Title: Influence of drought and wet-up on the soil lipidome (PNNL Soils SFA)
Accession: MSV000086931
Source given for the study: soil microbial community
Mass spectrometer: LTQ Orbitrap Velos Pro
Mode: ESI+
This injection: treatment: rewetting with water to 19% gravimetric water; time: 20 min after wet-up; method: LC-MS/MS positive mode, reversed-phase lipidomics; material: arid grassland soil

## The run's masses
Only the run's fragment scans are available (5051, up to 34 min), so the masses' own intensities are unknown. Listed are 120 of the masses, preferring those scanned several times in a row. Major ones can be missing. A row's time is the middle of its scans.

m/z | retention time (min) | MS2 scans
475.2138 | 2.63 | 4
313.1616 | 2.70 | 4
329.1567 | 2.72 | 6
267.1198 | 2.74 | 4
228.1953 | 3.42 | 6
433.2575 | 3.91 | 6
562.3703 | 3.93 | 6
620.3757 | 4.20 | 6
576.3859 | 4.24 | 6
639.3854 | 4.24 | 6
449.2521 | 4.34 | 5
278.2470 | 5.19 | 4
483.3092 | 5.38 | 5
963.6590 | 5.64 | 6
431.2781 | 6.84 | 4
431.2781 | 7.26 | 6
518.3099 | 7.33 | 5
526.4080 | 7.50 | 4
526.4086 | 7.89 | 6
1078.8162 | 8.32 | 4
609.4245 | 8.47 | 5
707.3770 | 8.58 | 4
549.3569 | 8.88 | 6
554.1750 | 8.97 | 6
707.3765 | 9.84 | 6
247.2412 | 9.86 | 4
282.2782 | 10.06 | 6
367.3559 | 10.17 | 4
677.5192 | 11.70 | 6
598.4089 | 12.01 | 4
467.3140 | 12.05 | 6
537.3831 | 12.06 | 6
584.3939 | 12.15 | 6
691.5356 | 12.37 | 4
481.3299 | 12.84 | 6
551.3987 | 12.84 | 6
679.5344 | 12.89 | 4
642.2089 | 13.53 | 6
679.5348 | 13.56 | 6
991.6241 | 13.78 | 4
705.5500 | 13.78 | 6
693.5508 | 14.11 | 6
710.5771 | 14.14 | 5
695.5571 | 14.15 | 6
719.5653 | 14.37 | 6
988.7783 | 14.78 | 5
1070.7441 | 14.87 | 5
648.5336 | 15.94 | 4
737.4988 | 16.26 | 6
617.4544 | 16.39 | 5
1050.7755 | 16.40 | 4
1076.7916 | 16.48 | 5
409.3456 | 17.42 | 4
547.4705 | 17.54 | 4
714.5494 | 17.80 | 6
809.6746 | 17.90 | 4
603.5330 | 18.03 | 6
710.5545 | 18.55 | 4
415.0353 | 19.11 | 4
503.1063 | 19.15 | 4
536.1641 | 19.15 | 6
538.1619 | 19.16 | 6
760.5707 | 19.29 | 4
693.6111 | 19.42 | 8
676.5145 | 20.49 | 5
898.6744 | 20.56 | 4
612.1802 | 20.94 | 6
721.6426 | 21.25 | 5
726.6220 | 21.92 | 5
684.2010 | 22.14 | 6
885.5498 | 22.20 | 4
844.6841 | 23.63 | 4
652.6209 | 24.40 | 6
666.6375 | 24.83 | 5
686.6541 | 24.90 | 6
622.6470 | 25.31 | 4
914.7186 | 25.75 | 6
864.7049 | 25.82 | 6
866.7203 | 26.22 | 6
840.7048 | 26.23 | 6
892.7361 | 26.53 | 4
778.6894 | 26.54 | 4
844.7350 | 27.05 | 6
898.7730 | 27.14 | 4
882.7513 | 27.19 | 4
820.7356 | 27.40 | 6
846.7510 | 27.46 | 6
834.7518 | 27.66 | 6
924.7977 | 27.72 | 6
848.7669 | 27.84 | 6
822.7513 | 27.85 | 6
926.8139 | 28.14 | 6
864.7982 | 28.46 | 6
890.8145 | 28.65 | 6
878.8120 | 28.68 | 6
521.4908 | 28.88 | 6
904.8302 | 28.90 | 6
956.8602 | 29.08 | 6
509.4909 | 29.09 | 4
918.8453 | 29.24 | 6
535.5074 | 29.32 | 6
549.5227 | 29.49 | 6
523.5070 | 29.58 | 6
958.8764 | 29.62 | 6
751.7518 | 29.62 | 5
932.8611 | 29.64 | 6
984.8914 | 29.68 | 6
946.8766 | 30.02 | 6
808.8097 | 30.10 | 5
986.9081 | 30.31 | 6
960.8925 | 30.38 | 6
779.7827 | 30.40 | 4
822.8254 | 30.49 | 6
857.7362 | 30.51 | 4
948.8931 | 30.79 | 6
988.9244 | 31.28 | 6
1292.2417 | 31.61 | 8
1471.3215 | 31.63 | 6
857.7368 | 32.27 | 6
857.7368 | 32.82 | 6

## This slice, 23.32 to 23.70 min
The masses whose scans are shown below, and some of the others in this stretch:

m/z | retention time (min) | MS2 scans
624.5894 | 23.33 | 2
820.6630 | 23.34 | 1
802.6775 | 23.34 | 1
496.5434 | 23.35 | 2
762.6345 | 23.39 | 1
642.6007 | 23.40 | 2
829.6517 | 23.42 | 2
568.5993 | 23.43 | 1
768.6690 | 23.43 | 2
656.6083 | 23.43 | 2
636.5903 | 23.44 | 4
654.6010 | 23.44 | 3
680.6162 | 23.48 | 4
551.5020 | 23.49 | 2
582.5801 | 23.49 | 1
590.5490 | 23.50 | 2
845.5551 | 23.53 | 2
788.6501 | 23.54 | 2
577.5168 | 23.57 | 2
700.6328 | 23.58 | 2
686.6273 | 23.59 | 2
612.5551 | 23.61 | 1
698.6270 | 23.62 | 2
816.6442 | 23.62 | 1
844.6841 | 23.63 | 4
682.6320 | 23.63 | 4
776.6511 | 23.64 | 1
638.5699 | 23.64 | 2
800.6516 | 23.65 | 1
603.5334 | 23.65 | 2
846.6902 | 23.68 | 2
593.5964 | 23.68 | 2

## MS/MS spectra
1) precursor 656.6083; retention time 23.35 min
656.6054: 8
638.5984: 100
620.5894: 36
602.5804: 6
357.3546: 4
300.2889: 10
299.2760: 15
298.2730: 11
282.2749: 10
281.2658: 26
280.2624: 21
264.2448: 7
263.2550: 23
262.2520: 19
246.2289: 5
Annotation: Tentative composition C40H80NO5+. What was isolated is the M+2 isotope of that ion.

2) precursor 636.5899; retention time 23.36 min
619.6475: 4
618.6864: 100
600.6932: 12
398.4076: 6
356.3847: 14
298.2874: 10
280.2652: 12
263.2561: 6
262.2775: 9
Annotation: Composition C40H78NO4+; not identified further. A better scan would help confirm this. Much of the strong signal is not assigned to this ion.

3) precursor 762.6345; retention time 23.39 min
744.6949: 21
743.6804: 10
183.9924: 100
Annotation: Tentative composition C43H89NO7P+. A better scan would help confirm this.

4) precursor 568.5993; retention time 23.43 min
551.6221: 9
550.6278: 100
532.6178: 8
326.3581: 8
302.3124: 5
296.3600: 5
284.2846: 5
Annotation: Likely inorganic or metal-containing ion.

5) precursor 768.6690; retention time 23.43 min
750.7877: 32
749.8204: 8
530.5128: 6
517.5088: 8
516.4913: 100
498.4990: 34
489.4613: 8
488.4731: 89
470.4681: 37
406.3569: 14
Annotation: Composition C46H90NO7+; not identified further. A better scan would help confirm this.

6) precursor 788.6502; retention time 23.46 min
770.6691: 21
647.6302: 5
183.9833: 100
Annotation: Tentative composition C45H91NO7P+. Much of the strong signal is not assigned to this ion.

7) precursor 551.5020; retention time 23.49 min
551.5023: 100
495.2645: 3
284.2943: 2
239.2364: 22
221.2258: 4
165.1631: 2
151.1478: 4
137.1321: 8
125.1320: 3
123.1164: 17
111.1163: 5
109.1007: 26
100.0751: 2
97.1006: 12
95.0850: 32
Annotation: Composition C35H67O4+; not identified further. Class: Glycerolipids.
Peaks: m/z 95.0850 C7H11+; m/z 97.1006 C7H13+; m/z 109.1007 C8H13+; m/z 111.1163 C8H15+; m/z 123.1164 C9H15+; m/z 125.1320 C9H17+; m/z 137.1321 C10H17+; m/z 151.1478 C11H19+; m/z 165.1631 C12H21+; m/z 221.2258 C16H29+; m/z 239.2364 C16H31O+; m/z 551.5023 C35H67O4+ (precursor)

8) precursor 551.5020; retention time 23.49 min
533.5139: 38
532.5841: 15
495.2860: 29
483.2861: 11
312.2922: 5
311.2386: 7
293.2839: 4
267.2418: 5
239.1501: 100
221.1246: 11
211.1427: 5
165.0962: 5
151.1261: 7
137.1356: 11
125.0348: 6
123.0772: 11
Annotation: Composition C35H67O4+; not identified further. A better scan would help confirm this.

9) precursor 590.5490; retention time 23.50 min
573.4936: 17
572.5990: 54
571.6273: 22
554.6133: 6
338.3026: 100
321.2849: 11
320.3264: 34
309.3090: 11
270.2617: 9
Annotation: Composition C38H72NO3+; not identified further. A better scan would help confirm this.

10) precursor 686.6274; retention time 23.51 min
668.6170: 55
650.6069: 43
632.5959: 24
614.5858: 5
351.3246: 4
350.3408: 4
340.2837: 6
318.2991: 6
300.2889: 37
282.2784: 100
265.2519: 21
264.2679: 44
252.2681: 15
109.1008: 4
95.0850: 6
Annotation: Tentatively the lipid Cer 41:0;O5 (C41H83NO6, [M+H]+).
Peaks: m/z 95.0850 C7H11+; m/z 109.1008 C8H13+; m/z 252.2681 C17H34N+; m/z 264.2679 C18H34N+; m/z 265.2519 C18H33O+; m/z 282.2784 C18H36NO+; m/z 300.2889 C18H38NO2+; m/z 318.2991 C18H40NO3+; m/z 340.2837 C20H38NO3+; m/z 350.3408 C23H44NO+; m/z 351.3246 C23H43O2+; m/z 614.5858 C41H76NO2+; m/z 632.5959 C41H78NO3+; m/z 650.6069 C41H80NO4+; m/z 668.6170 C41H82NO5+

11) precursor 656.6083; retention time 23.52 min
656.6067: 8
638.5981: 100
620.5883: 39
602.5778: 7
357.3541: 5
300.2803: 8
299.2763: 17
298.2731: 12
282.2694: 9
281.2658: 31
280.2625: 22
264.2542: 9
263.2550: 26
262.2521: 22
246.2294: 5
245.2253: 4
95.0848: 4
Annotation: Tentative composition C40H80NO5+. What was isolated is the M+2 isotope of that ion.

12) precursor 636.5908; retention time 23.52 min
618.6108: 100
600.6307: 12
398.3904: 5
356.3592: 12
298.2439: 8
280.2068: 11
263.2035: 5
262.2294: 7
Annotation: Composition C40H78NO4+; not identified further. A better scan would help confirm this. Much of the strong signal is not assigned to this ion.

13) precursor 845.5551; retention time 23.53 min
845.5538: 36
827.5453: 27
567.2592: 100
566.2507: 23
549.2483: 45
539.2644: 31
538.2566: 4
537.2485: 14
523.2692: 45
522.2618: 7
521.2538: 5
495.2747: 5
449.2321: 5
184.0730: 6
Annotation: C53H73N4O5+; most likely C53H72N4O5 as [M+H]+. No structure assigned. Class: Tetrapyrroles and derivatives.
Peaks: m/z 495.2747 C31H35N4O2+; m/z 521.2538 C32H33N4O3+; m/z 522.2618 C34H36NO4+; m/z 523.2692 C32H35N4O3+; m/z 537.2485 C32H33N4O4+; m/z 538.2566 C34H36NO5+; m/z 539.2644 C32H35N4O4+; m/z 549.2483 C33H33N4O4+; m/z 566.2507 C33H34N4O5+•; m/z 567.2592 C33H35N4O5+; m/z 827.5453 C53H71N4O4+; m/z 845.5538 C53H73N4O5+ (precursor)

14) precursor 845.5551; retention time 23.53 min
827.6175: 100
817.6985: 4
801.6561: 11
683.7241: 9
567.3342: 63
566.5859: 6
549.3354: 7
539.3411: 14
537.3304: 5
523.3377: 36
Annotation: Tentative composition C53H73N4O5+. Class: Tetrapyrroles and derivatives. A better scan would help confirm this.
Peaks: m/z 523.3377 C31H45N3O4+•; m/z 537.3304 C32H45N2O5+; m/z 539.3411 C39H43N2+; m/z 549.3354 C38H45O3+; m/z 567.3342 C40H43N2O+

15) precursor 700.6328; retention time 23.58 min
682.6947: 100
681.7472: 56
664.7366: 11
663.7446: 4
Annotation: Tentative composition C42H84NO6+. What was isolated is the M+2 isotope of that ion.

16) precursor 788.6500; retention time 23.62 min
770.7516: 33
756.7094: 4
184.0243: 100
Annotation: Tentative composition C45H91NO7P+.

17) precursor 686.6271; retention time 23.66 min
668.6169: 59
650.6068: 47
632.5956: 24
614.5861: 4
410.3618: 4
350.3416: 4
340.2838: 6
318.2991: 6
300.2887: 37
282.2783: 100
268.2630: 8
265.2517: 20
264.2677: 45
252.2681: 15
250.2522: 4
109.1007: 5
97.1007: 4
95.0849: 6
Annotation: Tentatively the lipid Cer 41:0;O5 (C41H83NO6, [M+H]+).
Peaks: m/z 95.0849 C7H11+; m/z 97.1007 C7H13+; m/z 109.1007 C8H13+; m/z 250.2522 C17H32N+; m/z 252.2681 C17H34N+; m/z 264.2677 C18H34N+; m/z 265.2517 C18H33O+; m/z 268.2630 C17H34NO+; m/z 282.2783 C18H36NO+; m/z 300.2887 C18H38NO2+; m/z 318.2991 C18H40NO3+; m/z 340.2838 C20H38NO3+; m/z 350.3416 C23H44NO+; m/z 614.5861 C41H76NO2+; m/z 632.5956 C41H78NO3+; m/z 650.6068 C41H80NO4+; m/z 668.6169 C41H82NO5+

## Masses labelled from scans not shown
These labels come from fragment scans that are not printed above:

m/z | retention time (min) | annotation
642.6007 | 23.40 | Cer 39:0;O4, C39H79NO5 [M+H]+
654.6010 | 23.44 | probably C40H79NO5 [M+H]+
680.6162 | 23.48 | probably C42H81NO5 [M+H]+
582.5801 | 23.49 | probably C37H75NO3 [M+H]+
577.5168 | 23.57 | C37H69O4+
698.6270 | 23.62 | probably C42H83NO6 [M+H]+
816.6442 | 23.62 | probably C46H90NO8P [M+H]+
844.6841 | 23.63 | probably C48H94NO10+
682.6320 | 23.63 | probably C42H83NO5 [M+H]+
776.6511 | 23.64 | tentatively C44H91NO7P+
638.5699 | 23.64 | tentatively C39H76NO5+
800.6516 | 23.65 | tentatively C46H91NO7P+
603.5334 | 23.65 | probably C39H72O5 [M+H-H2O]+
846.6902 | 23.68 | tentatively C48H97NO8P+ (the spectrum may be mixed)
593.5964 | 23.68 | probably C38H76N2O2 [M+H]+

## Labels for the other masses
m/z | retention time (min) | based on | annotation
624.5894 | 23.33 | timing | probably [M+H-H2O]+ of the molecule that gives 642.6007 (Cer 39:0;O4)
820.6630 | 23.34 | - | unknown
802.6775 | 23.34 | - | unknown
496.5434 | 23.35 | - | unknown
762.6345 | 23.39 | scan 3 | tentatively C43H89NO7P+
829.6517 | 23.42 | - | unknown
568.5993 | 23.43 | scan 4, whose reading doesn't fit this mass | unknown
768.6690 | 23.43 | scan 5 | probably C46H90NO7+
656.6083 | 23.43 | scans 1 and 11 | perhaps an isotope peak of C40H80NO5+
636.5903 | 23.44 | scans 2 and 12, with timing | probably [M+H-H2O]+ of the molecule that gives 654.6010 (C40H79NO5)
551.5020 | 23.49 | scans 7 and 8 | C35H67O4+
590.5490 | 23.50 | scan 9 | probably C38H72NO3+
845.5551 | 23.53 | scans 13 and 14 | probably C53H72N4O5 [M+H]+
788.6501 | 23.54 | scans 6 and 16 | tentatively C45H91NO7P+ (the spectrum may be mixed)
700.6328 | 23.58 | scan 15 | perhaps an isotope peak of C42H84NO6+
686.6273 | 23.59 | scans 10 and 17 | tentatively Cer 41:0;O5, C41H83NO6 [M+H]+
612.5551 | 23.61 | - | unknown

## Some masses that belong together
- At 23.40 min, 2 masses probably come from one molecule, Cer 39:0;O4 (C39H79NO5): 642.6007 [M+H]+ and 624.5894 [M+H-H2O]+.
- At 23.44 min, 2 masses probably come from one molecule, C40H79NO5: 654.6010 [M+H]+ and 636.5903 [M+H-H2O]+.